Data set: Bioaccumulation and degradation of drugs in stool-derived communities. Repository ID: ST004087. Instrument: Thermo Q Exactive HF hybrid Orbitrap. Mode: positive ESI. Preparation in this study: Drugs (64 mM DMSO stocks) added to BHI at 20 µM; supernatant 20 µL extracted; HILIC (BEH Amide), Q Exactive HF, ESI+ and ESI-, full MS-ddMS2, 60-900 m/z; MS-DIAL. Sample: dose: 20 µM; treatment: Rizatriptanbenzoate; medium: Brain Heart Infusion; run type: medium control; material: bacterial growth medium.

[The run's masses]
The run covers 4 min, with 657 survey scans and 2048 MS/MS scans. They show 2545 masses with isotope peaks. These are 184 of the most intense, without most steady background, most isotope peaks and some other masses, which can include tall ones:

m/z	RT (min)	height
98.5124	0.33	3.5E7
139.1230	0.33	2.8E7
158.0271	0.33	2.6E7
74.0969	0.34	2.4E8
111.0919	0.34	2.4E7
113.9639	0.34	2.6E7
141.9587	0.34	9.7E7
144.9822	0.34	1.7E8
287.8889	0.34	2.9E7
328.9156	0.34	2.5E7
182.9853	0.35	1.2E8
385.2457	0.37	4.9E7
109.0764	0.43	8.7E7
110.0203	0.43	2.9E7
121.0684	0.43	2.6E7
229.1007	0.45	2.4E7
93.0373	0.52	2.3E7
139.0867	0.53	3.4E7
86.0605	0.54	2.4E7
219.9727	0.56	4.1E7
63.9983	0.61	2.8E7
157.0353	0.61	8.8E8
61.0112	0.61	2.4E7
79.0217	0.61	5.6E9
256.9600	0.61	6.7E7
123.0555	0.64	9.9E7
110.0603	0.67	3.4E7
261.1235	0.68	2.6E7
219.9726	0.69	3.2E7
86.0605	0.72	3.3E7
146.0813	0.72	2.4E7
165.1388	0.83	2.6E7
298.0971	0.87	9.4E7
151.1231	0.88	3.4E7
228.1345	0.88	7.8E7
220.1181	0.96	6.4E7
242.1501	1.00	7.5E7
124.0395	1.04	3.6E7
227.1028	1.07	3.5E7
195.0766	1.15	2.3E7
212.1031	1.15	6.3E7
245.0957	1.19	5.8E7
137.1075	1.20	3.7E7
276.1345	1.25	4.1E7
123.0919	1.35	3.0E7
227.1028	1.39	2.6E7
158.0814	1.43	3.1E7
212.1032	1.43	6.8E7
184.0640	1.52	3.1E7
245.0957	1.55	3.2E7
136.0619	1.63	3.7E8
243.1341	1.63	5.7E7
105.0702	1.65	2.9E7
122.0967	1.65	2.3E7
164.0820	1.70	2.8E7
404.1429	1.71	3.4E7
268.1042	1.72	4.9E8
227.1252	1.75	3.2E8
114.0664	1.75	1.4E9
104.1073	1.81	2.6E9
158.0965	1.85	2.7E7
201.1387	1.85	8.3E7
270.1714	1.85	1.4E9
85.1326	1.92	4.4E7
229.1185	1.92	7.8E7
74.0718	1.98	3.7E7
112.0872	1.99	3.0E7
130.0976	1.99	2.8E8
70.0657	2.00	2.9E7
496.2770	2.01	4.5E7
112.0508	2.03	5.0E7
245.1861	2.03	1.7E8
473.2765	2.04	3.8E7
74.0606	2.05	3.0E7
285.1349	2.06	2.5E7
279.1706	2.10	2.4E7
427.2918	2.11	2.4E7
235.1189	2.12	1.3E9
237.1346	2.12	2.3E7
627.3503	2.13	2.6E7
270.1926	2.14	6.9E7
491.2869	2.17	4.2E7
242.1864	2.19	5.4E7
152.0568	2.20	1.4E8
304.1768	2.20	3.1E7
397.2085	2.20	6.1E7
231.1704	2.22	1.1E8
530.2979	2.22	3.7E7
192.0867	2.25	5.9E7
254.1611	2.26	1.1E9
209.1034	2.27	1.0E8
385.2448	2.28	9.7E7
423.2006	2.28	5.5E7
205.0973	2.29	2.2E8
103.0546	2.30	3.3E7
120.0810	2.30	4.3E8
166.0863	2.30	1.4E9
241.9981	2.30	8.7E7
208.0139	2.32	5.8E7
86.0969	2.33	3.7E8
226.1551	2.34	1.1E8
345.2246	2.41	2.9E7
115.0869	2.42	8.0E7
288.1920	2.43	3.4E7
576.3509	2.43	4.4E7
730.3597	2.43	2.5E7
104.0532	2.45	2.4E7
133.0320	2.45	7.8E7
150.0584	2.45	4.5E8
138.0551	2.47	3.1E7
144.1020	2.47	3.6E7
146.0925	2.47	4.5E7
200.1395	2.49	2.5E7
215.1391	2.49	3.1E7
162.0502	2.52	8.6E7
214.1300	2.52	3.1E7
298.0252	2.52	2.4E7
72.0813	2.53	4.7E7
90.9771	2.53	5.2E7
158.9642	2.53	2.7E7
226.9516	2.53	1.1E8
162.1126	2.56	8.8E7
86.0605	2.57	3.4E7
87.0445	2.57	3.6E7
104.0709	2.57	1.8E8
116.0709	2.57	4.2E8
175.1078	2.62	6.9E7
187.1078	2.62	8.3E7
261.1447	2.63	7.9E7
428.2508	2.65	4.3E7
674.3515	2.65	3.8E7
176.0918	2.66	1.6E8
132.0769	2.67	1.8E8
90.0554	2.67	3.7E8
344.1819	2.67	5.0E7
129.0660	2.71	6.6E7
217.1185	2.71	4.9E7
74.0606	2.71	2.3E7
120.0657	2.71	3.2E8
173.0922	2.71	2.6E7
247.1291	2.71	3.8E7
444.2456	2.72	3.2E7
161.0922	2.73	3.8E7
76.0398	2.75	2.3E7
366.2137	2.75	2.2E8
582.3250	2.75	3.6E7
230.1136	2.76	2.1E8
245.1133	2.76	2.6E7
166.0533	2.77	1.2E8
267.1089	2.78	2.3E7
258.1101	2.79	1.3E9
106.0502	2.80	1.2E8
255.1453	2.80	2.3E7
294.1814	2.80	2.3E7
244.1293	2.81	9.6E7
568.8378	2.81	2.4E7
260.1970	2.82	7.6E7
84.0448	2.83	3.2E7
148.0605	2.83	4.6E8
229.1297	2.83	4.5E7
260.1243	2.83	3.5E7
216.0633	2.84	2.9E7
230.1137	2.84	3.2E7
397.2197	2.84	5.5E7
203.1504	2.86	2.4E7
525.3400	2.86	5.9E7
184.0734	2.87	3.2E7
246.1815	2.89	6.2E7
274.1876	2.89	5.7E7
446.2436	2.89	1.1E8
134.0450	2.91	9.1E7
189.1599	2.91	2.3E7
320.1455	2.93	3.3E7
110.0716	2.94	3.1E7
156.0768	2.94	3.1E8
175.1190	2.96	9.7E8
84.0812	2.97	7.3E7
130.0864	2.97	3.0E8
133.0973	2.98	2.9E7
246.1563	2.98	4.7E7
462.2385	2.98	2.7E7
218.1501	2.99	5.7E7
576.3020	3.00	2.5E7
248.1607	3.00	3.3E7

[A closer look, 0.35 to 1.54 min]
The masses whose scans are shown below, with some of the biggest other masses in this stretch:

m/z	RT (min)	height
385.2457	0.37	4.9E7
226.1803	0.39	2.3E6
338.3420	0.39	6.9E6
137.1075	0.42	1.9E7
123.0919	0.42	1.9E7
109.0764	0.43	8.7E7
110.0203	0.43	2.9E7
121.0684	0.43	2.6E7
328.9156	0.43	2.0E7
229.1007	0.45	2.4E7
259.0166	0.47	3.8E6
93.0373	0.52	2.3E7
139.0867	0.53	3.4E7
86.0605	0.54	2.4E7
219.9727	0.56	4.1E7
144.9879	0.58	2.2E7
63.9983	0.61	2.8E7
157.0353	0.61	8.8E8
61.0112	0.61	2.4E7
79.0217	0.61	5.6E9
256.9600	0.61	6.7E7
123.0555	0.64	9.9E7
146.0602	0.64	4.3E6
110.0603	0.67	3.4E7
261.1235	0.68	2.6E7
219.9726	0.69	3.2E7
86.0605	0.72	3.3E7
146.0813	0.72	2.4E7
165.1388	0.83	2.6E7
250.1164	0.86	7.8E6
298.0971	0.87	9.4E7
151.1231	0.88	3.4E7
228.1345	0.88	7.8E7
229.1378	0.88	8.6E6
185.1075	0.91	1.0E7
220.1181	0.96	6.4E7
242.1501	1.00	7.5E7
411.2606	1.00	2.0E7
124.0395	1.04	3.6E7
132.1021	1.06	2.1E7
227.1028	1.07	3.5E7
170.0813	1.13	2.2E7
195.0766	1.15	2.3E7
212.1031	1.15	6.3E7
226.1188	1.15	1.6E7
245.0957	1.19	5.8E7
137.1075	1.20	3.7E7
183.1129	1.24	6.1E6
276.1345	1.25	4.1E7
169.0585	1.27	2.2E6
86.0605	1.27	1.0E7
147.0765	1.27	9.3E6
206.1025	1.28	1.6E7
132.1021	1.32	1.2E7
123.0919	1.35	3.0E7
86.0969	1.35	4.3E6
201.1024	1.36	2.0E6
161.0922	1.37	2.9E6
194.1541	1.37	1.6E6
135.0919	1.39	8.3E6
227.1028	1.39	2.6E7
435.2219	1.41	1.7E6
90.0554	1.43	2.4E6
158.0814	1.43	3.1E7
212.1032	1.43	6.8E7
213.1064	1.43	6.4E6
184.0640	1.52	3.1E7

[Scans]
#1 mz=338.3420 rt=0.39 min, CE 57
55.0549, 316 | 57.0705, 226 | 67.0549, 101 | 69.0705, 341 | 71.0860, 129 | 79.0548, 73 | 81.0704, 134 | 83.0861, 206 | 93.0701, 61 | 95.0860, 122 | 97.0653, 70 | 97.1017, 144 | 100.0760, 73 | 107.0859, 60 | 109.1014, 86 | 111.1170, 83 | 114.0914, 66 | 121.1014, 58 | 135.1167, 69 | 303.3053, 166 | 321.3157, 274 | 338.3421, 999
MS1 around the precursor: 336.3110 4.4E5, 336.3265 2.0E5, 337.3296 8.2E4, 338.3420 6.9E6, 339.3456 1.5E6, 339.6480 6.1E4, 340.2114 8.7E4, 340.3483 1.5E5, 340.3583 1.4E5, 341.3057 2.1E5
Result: The ion is C22H44NO+. Confidence 1.00.
Fragment ions: m/z 55.0549 C4H7+ | m/z 57.0705 C4H9+ | m/z 67.0549 C5H7+ | m/z 69.0705 C5H9+ | m/z 71.0860 C5H11+ | m/z 79.0548 C6H7+ | m/z 81.0704 C6H9+ | m/z 83.0861 C6H11+ | m/z 93.0701 C7H9+ | m/z 95.0860 C7H11+ | m/z 97.0653 C6H9O+ | m/z 97.1017 C7H13+ | m/z 100.0760 C5H10NO+ | m/z 107.0859 C8H11+ | m/z 109.1014 C8H13+ | m/z 111.1170 C8H15+ | m/z 114.0914 C6H12NO+ | m/z 121.1014 C9H13+ | m/z 135.1167 C10H15+ | m/z 303.3053 C22H39+ loss of H2O + NH3 | m/z 321.3157 C22H41O+ loss of NH3 | m/z 338.3421 C22H44NO+ (precursor)

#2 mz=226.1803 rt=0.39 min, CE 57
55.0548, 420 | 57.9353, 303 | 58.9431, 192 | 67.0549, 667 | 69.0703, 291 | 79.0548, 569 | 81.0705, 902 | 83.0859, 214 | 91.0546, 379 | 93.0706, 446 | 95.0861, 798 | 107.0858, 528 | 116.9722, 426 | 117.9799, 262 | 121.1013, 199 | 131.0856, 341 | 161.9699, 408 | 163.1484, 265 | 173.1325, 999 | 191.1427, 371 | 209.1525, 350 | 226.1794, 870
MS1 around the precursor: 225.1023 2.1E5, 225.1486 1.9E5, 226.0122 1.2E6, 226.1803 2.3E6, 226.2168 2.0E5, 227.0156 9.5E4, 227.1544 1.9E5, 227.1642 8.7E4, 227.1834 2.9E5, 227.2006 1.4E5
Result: The ion is C13H24NO2+. Confidence 1.00.
Fragment ions: m/z 55.0548 C4H7+ loss of C9H17NO2 | m/z 67.0549 C5H7+ loss of C8H17NO2 | m/z 69.0703 C5H9+ loss of C8H15NO2 | m/z 79.0548 C6H7+ loss of C7H17NO2 | m/z 81.0705 C6H9+ loss of C7H15NO2 | m/z 83.0859 C6H11+ loss of C7H13NO2 | m/z 91.0546 C7H7+ | m/z 93.0706 C7H9+ loss of C6H15NO2 | m/z 95.0861 C7H11+ loss of C6H13NO2 | m/z 107.0858 C8H11+ loss of C5H13NO2 | m/z 121.1013 C9H13+ loss of C4H11NO2 | m/z 131.0856 C10H11+ | m/z 163.1484 C12H19+ loss of CH5NO2 | m/z 173.1325 C13H17+ loss of 2 H2O + NH3 | m/z 191.1427 C13H19O+ loss of H2O + NH3 | m/z 226.1794 C13H24NO2+ (precursor)

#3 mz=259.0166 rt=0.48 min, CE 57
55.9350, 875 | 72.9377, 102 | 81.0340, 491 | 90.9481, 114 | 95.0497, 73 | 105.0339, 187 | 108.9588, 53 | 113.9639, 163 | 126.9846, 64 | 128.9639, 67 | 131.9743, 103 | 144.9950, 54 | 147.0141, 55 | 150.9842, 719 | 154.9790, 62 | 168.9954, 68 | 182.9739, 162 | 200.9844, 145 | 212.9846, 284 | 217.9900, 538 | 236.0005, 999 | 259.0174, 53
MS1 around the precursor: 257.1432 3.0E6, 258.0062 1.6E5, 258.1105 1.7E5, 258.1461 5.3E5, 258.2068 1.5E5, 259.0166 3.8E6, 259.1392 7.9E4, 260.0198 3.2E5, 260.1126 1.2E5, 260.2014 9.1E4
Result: Likely inorganic or metal-containing ion. Confidence 0.80.

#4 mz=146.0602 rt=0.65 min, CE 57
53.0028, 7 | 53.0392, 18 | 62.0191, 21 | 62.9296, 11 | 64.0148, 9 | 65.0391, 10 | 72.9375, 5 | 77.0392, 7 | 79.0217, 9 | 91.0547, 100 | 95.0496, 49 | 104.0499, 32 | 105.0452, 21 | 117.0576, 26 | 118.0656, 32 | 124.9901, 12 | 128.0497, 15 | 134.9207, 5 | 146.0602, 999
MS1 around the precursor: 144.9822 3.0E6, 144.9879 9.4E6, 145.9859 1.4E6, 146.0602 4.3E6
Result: The ion is C9H8NO+. Confidence 1.00. Likely class: Quinolines and derivatives.
Fragment ions: m/z 53.0028 C3HO+ loss of C6H7N | m/z 53.0392 C4H5+ loss of C5H3NO | m/z 65.0391 C5H5+ loss of C4H3NO | m/z 77.0392 C6H5+ loss of C3H3NO | m/z 91.0547 C7H7+ loss of C2HNO | m/z 104.0499 C7H6N+ loss of C2H2O | m/z 117.0576 C8H7N+• | m/z 118.0656 C8H8N+ loss of CO | m/z 128.0497 C9H6N+ loss of H2O | m/z 146.0602 C9H8NO+ (precursor)

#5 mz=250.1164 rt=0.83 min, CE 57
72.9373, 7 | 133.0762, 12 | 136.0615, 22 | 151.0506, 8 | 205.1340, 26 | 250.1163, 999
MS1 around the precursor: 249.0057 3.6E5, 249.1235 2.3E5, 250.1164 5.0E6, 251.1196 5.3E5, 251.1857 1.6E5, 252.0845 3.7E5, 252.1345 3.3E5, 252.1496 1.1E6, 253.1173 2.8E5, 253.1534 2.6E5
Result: C10H17N3NaO3+; most likely C10H17N3O3 as [M+Na]+. No structure assigned. Confidence 0.84. Likely class: Carboxylic acids and derivatives. This ion alone may not settle the call.
Fragment ions: m/z 133.0762 C8H9N2+ | m/z 151.0506 C7H7N2O2+ | m/z 250.1163 C10H17N3NaO3+ (precursor)

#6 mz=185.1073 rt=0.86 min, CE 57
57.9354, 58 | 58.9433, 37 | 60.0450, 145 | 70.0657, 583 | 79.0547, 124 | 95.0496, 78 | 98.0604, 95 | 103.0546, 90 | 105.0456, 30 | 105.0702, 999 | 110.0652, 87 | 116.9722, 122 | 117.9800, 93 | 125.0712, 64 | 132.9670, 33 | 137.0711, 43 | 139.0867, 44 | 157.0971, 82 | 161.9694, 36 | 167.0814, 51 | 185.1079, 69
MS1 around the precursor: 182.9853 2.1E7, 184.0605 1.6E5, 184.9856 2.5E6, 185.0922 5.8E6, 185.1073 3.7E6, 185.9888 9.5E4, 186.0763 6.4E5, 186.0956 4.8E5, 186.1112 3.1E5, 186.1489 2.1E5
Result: Tentatively 1-[(3-methylphenyl)methyl]pyrazin-1-ium, Cc1cccc(C[n+]2ccncc2)c1 or a related isomer (C12H13N2, [M]+). Confidence 0.52. The spectrum may be mixed.
Fragment ions: m/z 70.0657 C4H8N+ loss of C8H5N | m/z 79.0547 C6H7+ loss of C6H6N2 | m/z 103.0546 C8H7+ loss of C4H6N2 | m/z 105.0702 C8H9+ loss of C4H4N2 | m/z 185.1079 C12H13N2+ (precursor)
Candidates for C12H13N2 [M]+, with the chance of each: 1-[(3-methylphenyl)methyl]pyrazin-1-ium, Cc1cccc(C[n+]2ccncc2)c1 (0.43) | 1-[(4-methylphenyl)methyl]pyrazin-1-ium, Cc1ccc(C[n+]2ccncc2)cc1 (0.14) | 1-[(2-methylphenyl)methyl]pyrazin-1-ium, Cc1ccccc1C[n+]1ccncc1 (0.07) | 1-(2-phenylethyl)pyrazin-1-ium, c1ccc(CC[n+]2ccncc2)cc1 (0.04) | something else (0.32)

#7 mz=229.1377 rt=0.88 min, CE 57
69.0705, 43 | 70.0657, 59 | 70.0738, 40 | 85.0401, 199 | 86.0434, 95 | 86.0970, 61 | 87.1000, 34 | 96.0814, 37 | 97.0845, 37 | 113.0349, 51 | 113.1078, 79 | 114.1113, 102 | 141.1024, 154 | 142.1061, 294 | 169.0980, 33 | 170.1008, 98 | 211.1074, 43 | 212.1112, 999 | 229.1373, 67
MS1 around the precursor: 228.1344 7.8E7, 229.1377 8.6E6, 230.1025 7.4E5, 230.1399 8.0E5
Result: The ion is C10H18N3O3+. What was isolated is the M+1 isotope of that ion.

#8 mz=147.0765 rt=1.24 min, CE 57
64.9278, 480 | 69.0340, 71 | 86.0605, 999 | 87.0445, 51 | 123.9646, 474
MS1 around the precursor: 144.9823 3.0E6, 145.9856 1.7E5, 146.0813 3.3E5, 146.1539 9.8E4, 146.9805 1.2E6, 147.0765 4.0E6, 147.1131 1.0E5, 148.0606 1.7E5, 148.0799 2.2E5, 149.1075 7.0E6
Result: [M+H]+ of C5H10N2O3; best candidate, uncertain: 4-Ureido-butyric acid, NC(=O)NCCCC(=O)O. Confidence 0.50.
Fragment ions: m/z 69.0340 C4H5O+ loss of CH6N2O2 | m/z 86.0605 C4H8NO+ loss of CH3NO2 | m/z 87.0445 C4H7O2+ loss of CH4N2O
Candidates for C5H10N2O3 [M+H]+, with the chance of each: 4-Ureido-butyric acid, NC(=O)NCCCC(=O)O (0.50) | something else (0.50)

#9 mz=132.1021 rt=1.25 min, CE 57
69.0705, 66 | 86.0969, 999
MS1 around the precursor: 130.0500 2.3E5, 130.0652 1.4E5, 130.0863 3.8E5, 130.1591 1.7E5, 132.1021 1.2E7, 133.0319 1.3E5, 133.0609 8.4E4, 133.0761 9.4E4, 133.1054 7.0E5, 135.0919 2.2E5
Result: Tentatively Isoleucine, CCC(C)C(N)C(=O)O or a related isomer (C6H13NO2, [M+H]+). Confidence 0.53. Likely class: Carboxylic acids and derivatives.
Fragment ions: m/z 69.0705 C5H9+ loss of CH5NO2 | m/z 86.0969 C5H12N+ loss of CH2O2
Candidates for C6H13NO2 [M+H]+, with the chance of each: Isoleucine, CCC(C)C(N)C(=O)O (0.26) | Leucine, CC(C)CC(N)C(=O)O (0.09) | Norleucine, CCCCC(N)C(=O)O (0.03) | something else (0.62)

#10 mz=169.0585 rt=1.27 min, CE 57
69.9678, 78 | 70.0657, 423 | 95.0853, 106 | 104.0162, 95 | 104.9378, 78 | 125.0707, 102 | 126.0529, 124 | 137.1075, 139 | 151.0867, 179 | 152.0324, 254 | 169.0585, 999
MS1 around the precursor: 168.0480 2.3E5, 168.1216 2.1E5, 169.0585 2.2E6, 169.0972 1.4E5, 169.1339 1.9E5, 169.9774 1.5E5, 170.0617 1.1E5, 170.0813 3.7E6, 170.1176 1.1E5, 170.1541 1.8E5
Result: Elutes with scan 8, and together they fit one molecule, C5H10N2O3, as [M+H]+ there and [M+Na]+ here. That would make the ion C5H10N2NaO3+.
Fragment ions: m/z 70.0657 C4H8N+ loss of CH2NNaO3 | m/z 126.0529 C4H9NNaO2+ loss of HNCO | m/z 152.0324 C5H7NNaO3+ loss of NH3 | m/z 169.0585 C5H10N2NaO3+ (precursor)

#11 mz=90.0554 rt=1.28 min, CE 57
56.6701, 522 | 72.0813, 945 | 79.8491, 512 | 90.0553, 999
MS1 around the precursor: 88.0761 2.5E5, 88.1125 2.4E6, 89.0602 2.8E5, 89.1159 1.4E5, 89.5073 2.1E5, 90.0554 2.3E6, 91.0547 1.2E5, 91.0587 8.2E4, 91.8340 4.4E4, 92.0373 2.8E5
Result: Best ion formula, uncertain: C3H8NO2+. This scan alone may not settle the call. Much of the strong signal is not assigned to this ion.

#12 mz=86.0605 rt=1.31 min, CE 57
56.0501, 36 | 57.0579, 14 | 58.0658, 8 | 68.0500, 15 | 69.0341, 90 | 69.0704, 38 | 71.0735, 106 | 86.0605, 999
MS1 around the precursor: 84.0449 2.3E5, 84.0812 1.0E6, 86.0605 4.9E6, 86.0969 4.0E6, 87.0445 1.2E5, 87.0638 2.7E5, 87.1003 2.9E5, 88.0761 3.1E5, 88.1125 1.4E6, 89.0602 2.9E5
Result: Elutes with scan 8, which has this ion among its fragments, so it may be a piece formed before the scan. Going by this scan only: Best ion formula, uncertain: C4H8NO+. Confidence 0.88.
Fragment ions: m/z 56.0501 C3H6N+ loss of CH2O | m/z 58.0658 C3H8N+ loss of CO | m/z 68.0500 C4H6N+ loss of H2O | m/z 69.0341 C4H5O+ loss of NH3 | m/z 86.0605 C4H8NO+ (precursor)

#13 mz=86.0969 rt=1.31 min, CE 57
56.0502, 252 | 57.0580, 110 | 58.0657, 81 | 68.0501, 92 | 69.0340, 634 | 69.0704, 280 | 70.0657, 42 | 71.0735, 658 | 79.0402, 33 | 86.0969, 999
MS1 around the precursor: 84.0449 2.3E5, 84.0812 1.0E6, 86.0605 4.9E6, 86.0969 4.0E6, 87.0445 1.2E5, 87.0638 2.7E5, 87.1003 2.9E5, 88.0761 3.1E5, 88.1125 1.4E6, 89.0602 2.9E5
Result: Best ion formula, uncertain: C5H12N+. Confidence 0.67. The spectrum may be mixed.
Fragment ions: m/z 56.0502 C3H6N+ loss of C2H6 | m/z 58.0657 C3H8N+ loss of C2H4 | m/z 69.0704 C5H9+ loss of NH3 | m/z 70.0657 C4H8N+ loss of CH4 | m/z 86.0969 C5H12N+ (precursor)
Candidates for C5H11N [M+H]+, with the chance of each: 3-methylbut-1-en-1-amine, CC(C)C=CN (0.11) | Piperidine, C1CCNCC1 (0.07) | 2-ethyl-1-methylaziridine, CCC1CN1C (0.04) | something else (0.78)

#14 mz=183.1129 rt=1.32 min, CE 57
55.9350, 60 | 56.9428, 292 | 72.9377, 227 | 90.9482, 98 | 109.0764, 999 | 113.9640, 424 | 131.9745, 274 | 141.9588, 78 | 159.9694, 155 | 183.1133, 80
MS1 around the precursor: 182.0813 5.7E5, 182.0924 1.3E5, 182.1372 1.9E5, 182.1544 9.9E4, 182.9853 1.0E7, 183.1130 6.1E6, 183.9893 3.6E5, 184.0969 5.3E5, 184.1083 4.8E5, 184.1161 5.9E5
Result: Likely inorganic or metal-containing ion. This scan alone may not settle the call. Confidence 0.78. The spectrum may be mixed.

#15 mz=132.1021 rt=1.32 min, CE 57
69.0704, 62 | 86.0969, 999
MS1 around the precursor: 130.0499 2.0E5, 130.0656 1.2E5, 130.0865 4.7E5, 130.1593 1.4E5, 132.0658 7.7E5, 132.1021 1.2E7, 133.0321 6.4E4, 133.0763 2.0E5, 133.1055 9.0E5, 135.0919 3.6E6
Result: C6H14NO2+; most likely C6H13NO2 as [M+H]+. No structure assigned. Confidence 0.77. Likely class: Carboxylic acids and derivatives.
Fragment ions: m/z 69.0704 C5H9+ loss of CH5NO2 | m/z 86.0969 C5H12N+ loss of CH2O2
Candidates for C6H13NO2 [M+H]+, with the chance of each: Leucine, CC(C)CC(N)C(=O)O (0.17) | Isoleucine, CCC(C)C(N)C(=O)O (0.07) | Norleucine, CCCCC(N)C(=O)O (0.04) | something else (0.72)

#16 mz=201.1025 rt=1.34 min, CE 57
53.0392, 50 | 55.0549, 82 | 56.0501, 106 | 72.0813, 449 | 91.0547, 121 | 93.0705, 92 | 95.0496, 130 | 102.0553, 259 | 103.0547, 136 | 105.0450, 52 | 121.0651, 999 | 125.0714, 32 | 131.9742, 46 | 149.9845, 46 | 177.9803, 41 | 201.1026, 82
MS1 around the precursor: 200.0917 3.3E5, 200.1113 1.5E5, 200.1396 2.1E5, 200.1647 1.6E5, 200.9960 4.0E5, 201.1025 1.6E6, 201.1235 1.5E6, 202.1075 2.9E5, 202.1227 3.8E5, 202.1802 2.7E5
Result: Best ion formula, uncertain: C12H13N2O+. Confidence 0.66. The spectrum may be mixed.
Fragment ions: m/z 53.0392 C4H5+ loss of C8H8N2O | m/z 55.0549 C4H7+ loss of C8H6N2O | m/z 56.0501 C3H6N+ loss of C9H7NO | m/z 91.0547 C7H7+ loss of C5H6N2O | m/z 93.0705 C7H9+ loss of C5H4N2O | m/z 95.0496 C6H7O+ loss of C6H6N2 | m/z 103.0547 C8H7+ loss of C4H6N2O | m/z 105.0450 C6H5N2+ loss of C6H8O | m/z 121.0651 C8H9O+ loss of C4H4N2 | m/z 201.1026 C12H13N2O+ (precursor)

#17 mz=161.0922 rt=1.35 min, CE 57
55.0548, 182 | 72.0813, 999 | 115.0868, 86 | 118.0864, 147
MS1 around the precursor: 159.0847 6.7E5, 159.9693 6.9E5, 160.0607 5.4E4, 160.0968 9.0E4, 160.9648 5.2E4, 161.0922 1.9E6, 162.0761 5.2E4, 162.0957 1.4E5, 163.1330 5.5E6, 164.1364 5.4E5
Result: Likely N-carbamoyl-valine, CC(C)C(NC(N)=O)C(=O)O (C6H12N2O3, [M+H]+). Confidence 0.80. Likely class: Carboxylic acids and derivatives.
Fragment ions: m/z 55.0548 C4H7+ loss of C2H6N2O3 | m/z 72.0813 C4H10N+ valine immonium | m/z 115.0868 C5H11N2O+ loss of CH2O2 | m/z 118.0864 C5H12NO2+ loss of HNCO
Candidates for C6H12N2O3 [M+H]+, with the chance of each: N-carbamoyl-valine, CC(C)C(NC(N)=O)C(=O)O (0.80) | something else (0.20)

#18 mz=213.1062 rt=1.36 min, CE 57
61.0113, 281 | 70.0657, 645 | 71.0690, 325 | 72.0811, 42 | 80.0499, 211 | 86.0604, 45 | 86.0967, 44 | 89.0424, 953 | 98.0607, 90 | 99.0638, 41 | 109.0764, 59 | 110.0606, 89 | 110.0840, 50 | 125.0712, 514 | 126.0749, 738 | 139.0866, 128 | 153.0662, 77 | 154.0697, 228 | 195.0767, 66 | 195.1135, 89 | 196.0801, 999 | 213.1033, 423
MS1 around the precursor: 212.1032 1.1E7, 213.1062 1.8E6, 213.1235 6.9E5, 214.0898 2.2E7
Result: The ion is C9H14N3O3+. What was isolated is the M+1 isotope of that ion.

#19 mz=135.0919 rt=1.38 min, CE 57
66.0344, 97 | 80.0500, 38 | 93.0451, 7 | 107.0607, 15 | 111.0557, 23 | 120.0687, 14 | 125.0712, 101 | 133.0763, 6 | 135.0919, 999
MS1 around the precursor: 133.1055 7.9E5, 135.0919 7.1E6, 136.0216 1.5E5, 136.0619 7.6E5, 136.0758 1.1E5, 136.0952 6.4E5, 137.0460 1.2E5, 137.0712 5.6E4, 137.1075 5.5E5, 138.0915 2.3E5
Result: C8H11N2+; most likely C8H10N2 as [M+H]+. No structure assigned. Confidence 0.83.
Fragment ions: m/z 66.0344 C4H4N+ loss of C4H7N | m/z 80.0500 C5H6N+ loss of C3H5N | m/z 93.0451 C5H5N2+ loss of C3H6 | m/z 107.0607 C6H7N2+ loss of C2H4 | m/z 120.0687 C7H8N2+• | m/z 135.0919 C8H11N2+ (precursor)
Candidates for C8H10N2 [M+H]+, with the chance of each: 5,6,7,8-tetrahydroquinoxaline, c1cnc2c(n1)CCCC2 (0.13) | 2-Allyl-6-methylpyrazine, C=CCc1cncc(C)n1 (0.06) | something else (0.81)

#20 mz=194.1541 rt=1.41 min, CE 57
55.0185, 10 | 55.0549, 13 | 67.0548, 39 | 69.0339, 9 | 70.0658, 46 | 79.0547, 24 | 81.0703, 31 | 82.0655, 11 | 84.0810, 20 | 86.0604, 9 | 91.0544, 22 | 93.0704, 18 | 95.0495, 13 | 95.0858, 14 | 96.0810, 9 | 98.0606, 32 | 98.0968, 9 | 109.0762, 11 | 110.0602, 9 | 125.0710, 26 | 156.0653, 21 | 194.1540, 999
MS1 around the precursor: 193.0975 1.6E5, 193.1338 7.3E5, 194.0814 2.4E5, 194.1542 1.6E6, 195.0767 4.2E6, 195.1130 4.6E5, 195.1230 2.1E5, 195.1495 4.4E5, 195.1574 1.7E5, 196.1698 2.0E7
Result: C12H20NO+; most likely C12H19NO as [M+H]+. No structure assigned. Confidence 0.82.
Fragment ions: m/z 55.0185 C3H3O+ loss of C9H17N | m/z 55.0549 C4H7+ loss of C8H13NO | m/z 67.0548 C5H7+ loss of C7H13NO | m/z 69.0339 C4H5O+ loss of C8H15N | m/z 70.0658 C4H8N+ loss of C8H12O | m/z 79.0547 C6H7+ loss of C6H13NO | m/z 81.0703 C6H9+ loss of C6H11NO | m/z 82.0655 C5H8N+ loss of C7H12O | m/z 84.0810 C5H10N+ loss of C7H10O | m/z 86.0604 C4H8NO+ loss of C8H12 | m/z 91.0544 C7H7+ loss of C5H13NO | m/z 93.0704 C7H9+ loss of C5H11NO | m/z 95.0495 C6H7O+ loss of C6H13N | m/z 95.0858 C7H11+ loss of C5H9NO | m/z 96.0810 C6H10N+ loss of C6H10O | m/z 98.0606 C5H8NO+ loss of C7H12 | m/z 98.0968 C6H12N+ loss of C6H8O | m/z 110.0602 C6H8NO+ loss of C6H12 | m/z 194.1540 C12H20NO+ (precursor)
Candidates for C12H19NO [M+H]+, with the chance of each: 1-azatricyclo[7.3.1.05,13]tridecan-2-one, O=C1CCC2CCCC3CCCN1C32 (0.15) | 4-methyl-9-azatricyclo[7.3.0.03,5]dodecan-8-one, CC1C2CCC(=O)N3CCCC3CC12 (0.06) | C=CCC1CCCC(=O)N2CCCC12 (0.05) | something else (0.74)

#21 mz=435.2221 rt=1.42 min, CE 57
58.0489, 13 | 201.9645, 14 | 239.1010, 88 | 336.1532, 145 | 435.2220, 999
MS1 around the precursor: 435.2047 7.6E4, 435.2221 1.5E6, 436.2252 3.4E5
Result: C19H32N4NaO6+; most likely C19H32N4O6 as [M+Na]+. No structure assigned. Confidence 0.93. Likely class: Polypeptides. This ion alone may not settle the call.
Fragment ions: m/z 239.1010 C9H16N2NaO4+ loss of C10H16N2O2 | m/z 336.1532 C14H23N3NaO5+ loss of C5H9NO | m/z 435.2220 C19H32N4NaO6+ (precursor)

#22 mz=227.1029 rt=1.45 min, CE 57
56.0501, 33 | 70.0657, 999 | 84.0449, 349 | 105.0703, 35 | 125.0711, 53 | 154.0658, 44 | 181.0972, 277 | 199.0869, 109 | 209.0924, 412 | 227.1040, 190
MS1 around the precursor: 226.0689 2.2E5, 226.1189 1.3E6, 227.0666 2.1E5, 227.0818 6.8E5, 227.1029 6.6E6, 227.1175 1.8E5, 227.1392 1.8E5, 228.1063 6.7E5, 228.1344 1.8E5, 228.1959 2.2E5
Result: Tentatively Cyclo(Pro-Glu), O=C(O)CCC1NC(=O)C2CCCN2C1=O or a related isomer (C10H14N2O4, [M+H]+). Confidence 0.59. Likely class: Carboxylic acids and derivatives.
Fragment ions: m/z 70.0657 C4H8N+ loss of C6H7NO4 | m/z 84.0449 C4H6NO+ loss of C6H9NO3 | m/z 125.0711 C6H9N2O+ loss of C4H6O3 | m/z 181.0972 C9H13N2O2+ loss of CH2O2 | m/z 209.0924 C10H13N2O3+ loss of H2O | m/z 227.1040 C10H15N2O4+ (precursor)

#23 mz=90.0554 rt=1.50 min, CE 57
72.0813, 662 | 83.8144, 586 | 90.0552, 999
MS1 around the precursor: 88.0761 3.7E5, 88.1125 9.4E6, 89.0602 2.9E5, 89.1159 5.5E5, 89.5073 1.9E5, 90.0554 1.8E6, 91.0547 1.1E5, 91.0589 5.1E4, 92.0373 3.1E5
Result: Best ion formula, uncertain: C3H8NO2+. This scan alone may not settle the call.

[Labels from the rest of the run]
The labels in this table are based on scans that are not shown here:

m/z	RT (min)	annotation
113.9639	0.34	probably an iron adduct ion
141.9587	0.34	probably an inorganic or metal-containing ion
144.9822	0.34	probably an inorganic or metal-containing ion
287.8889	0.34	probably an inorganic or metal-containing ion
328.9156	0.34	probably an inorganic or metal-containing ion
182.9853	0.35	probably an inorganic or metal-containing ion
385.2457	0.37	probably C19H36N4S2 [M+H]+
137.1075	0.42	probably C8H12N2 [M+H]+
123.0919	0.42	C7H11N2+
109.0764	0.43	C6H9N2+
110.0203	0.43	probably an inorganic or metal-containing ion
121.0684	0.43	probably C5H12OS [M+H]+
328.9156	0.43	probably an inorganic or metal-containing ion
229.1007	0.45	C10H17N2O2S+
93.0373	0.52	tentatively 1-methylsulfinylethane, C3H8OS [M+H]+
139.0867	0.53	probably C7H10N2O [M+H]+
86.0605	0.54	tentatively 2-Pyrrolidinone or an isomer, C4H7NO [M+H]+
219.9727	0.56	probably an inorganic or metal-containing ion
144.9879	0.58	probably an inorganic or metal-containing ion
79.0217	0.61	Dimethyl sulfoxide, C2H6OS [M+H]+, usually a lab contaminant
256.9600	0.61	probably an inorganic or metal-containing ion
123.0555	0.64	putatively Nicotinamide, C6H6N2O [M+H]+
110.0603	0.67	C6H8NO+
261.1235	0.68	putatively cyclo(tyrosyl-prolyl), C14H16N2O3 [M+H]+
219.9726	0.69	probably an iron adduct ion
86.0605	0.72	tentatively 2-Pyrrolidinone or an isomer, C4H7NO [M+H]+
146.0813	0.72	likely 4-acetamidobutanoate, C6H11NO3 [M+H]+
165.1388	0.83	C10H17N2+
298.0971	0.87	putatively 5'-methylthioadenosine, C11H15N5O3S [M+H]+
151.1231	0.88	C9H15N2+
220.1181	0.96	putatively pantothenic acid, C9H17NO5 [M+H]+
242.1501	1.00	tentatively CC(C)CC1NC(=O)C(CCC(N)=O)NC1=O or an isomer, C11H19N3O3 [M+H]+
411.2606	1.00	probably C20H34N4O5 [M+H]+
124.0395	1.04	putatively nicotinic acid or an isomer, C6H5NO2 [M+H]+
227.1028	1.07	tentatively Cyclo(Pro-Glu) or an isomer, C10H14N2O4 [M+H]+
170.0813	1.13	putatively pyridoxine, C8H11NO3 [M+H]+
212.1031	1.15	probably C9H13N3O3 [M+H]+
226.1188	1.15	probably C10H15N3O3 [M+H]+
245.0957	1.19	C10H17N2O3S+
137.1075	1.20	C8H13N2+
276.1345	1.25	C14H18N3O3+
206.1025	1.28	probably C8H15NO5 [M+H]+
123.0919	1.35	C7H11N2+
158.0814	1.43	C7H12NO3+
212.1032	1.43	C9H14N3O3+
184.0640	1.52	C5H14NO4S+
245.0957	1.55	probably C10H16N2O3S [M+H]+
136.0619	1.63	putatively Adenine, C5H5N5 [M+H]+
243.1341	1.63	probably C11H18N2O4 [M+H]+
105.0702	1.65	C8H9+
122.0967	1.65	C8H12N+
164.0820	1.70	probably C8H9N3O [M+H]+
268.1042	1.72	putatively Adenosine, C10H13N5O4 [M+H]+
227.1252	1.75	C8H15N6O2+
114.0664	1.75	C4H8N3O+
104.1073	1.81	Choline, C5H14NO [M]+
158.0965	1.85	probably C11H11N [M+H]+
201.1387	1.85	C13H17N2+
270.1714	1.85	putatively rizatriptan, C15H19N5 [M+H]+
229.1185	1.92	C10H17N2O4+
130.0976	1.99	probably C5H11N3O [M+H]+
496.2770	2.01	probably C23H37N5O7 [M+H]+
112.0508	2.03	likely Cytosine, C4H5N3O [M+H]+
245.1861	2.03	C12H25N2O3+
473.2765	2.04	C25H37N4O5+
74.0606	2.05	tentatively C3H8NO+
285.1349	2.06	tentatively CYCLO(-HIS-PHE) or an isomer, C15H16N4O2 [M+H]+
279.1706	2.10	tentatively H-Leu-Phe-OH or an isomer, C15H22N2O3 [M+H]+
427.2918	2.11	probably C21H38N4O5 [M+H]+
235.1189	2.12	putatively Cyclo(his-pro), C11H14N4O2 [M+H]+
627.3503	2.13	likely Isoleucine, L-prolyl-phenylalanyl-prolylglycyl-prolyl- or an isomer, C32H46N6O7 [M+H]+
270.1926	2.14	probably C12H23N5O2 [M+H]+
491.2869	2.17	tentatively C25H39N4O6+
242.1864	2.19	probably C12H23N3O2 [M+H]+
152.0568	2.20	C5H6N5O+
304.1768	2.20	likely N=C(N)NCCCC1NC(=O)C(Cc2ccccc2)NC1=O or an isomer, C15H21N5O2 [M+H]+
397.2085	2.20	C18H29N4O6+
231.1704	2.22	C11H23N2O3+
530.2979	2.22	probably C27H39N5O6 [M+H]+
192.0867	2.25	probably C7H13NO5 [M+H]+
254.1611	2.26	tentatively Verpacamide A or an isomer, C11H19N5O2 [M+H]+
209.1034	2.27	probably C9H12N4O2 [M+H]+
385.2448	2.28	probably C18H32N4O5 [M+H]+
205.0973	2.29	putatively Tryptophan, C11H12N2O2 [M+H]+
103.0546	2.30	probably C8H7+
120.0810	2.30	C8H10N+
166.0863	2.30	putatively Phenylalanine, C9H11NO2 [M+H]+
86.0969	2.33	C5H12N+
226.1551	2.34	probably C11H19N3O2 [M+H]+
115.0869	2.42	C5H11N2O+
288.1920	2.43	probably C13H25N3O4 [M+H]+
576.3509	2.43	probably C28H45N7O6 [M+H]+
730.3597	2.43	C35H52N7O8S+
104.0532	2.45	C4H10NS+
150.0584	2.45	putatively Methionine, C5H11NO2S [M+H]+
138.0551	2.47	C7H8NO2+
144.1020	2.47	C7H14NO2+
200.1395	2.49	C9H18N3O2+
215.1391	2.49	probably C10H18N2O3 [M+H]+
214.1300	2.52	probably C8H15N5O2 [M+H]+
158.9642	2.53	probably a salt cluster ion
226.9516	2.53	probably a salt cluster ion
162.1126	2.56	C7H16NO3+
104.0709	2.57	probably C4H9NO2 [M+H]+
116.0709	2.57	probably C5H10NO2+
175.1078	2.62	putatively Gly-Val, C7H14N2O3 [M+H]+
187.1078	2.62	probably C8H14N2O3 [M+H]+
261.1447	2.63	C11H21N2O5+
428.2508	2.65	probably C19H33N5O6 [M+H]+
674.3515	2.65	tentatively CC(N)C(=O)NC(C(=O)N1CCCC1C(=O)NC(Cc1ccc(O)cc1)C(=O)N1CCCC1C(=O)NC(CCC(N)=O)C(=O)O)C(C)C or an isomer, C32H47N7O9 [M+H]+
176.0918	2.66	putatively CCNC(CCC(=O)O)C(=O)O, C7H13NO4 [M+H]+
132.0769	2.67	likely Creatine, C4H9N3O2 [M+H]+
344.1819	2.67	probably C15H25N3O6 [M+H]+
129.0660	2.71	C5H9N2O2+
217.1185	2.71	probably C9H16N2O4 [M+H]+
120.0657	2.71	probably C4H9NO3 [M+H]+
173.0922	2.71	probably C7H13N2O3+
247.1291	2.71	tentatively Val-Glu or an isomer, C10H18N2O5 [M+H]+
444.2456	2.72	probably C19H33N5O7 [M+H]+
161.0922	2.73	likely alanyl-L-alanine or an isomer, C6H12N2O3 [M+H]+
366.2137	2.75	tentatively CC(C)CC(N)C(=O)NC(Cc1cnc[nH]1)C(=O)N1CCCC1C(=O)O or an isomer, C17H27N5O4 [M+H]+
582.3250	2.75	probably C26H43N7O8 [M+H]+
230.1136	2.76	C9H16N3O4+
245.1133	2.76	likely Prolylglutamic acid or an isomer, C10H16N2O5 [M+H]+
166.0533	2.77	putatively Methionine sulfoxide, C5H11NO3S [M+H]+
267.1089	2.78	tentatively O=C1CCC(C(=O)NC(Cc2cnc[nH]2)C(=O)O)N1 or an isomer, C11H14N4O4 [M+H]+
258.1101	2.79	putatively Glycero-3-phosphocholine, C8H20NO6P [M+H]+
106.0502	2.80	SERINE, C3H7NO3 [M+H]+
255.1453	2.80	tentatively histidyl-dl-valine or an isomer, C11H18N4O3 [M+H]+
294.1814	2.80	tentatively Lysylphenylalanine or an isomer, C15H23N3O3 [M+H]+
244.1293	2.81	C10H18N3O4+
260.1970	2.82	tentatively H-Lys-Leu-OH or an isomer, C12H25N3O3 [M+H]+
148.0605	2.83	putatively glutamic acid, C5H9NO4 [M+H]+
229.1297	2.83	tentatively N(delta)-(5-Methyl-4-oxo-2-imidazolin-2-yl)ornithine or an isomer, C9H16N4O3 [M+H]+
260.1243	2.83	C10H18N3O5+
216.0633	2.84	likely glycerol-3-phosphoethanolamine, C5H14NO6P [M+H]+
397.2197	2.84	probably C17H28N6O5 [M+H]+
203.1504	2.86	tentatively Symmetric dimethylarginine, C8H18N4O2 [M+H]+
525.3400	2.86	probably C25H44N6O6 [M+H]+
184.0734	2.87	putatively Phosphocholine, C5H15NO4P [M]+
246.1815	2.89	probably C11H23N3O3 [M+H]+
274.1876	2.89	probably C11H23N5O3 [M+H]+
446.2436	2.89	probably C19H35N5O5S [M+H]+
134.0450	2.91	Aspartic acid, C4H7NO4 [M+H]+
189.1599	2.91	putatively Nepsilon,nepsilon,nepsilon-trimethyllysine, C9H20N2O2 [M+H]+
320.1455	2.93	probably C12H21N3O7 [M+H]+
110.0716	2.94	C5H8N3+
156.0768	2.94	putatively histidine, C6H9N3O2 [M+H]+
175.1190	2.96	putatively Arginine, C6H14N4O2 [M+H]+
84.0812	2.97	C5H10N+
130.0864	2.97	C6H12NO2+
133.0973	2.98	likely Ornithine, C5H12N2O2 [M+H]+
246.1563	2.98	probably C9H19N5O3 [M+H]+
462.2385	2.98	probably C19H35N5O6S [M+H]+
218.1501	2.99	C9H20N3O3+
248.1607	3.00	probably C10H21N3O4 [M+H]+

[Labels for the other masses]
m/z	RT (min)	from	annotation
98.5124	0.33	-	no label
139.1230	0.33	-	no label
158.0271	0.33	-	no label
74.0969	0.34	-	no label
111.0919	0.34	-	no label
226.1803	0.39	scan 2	C13H24NO2+
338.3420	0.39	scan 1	C22H44NO+
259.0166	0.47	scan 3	probably an inorganic or metal-containing ion
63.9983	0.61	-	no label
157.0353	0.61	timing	probably [2M+H]+ of the molecule that gives 79.0217 (Dimethyl sulfoxide), usually a lab contaminant
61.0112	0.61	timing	probably [M+H-H2O]+ of the molecule that gives 79.0217 (Dimethyl sulfoxide), usually a lab contaminant
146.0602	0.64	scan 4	C9H8NO+
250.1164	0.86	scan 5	probably C10H17N3O3 [M+Na]+
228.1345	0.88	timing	probably [M+H]+ of the molecule that gives 250.1164 (C10H17N3O3)
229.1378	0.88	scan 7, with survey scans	probably an isotope peak of 228.1345
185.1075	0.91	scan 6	tentatively 1-[(3-methylphenyl)methyl]pyrazin-1-ium or an isomer, C12H13N2 [M]+ (the spectrum may be mixed)
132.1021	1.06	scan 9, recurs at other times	tentatively Isoleucine or an isomer, C6H13NO2 [M+H]+ (perhaps background, or a peak's tail)
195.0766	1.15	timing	probably [M+H-NH3]+ of the molecule that gives 212.1031 (C9H13N3O3)
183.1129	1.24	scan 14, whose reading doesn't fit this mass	no label
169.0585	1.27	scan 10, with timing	probably [M+Na]+ of the molecule that gives 147.0765 (tentatively 4-Ureido-butyric acid)
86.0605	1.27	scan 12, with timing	C4H8NO+, probably an in-source fragment of the molecule that gives 147.0765 (tentatively 4-Ureido-butyric acid)
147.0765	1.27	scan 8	tentatively 4-Ureido-butyric acid, C5H10N2O3 [M+H]+
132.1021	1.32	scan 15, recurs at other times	probably C6H13NO2 [M+H]+ (perhaps background, or a peak's tail)
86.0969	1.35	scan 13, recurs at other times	tentatively C5H12N+ (the spectrum may be mixed) (perhaps background, or a peak's tail)
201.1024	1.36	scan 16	tentatively C12H13N2O+ (the spectrum may be mixed)
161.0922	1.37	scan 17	likely N-carbamoyl-valine, C6H12N2O3 [M+H]+
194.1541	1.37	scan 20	probably C12H19NO [M+H]+
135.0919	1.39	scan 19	probably C8H10N2 [M+H]+
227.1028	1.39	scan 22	tentatively Cyclo(Pro-Glu) or an isomer, C10H14N2O4 [M+H]+
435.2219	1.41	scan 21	probably C19H32N4O6 [M+Na]+
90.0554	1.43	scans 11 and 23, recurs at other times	tentatively C3H8NO2+ (the spectrum may be mixed) (perhaps background, or a peak's tail)
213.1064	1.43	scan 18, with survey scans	probably an isotope peak of 212.1032
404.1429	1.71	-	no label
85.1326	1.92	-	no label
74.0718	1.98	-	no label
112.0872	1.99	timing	probably [M+H-H2O]+ of the molecule that gives 130.0976 (C5H11N3O)
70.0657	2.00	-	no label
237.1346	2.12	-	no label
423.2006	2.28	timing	probably [M+K]+ of the molecule that gives 385.2448 (C18H32N4O5)
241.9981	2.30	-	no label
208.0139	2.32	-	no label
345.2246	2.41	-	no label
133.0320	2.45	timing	probably [M+H-NH3]+ of the molecule that gives 150.0584 (putatively Methionine)
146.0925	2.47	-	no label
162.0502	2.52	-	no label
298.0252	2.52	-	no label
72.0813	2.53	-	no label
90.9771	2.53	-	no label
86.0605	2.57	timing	probably [M+H-H2O]+ of the molecule that gives 104.0709 (C4H9NO2)
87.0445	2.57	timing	probably [M+H-NH3]+ of the molecule that gives 104.0709 (C4H9NO2)
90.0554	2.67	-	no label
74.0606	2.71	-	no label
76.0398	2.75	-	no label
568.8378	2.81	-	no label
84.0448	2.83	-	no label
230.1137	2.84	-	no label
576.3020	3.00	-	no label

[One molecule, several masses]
- At 0.61 min, 3 masses probably come from one molecule, Dimethyl sulfoxide (C2H6OS), usually a lab contaminant: 79.0217 [M+H]+, 61.0112 [M+H-H2O]+ and 157.0353 [2M+H]+.
- At 0.86 min, 2 masses probably come from one molecule, C10H17N3O3: 250.1164 [M+Na]+ and 228.1345 [M+H]+.
- At 1.15 min, 2 masses probably come from one molecule, C9H13N3O3: 212.1031 [M+H]+ and 195.0766 [M+H-NH3]+.
- At 1.27 min, 3 masses probably come from one molecule, tentatively 4-Ureido-butyric acid (C5H10N2O3): 147.0765 [M+H]+, 169.0585 [M+Na]+ and 86.0605 fragment.
- At 1.99 min, 2 masses probably come from one molecule, C5H11N3O: 130.0976 [M+H]+ and 112.0872 [M+H-H2O]+.
- At 2.28 min, 2 masses probably come from one molecule, C18H32N4O5: 385.2448 [M+H]+ and 423.2006 [M+K]+.
- At 2.45 min, 2 masses probably come from one molecule, putatively Methionine (C5H11NO2S): 150.0584 [M+H]+ and 133.0320 [M+H-NH3]+.
- At 2.57 min, 3 masses probably come from one molecule, C4H9NO2: 104.0709 [M+H]+, 86.0605 [M+H-H2O]+ and 87.0445 [M+H-NH3]+.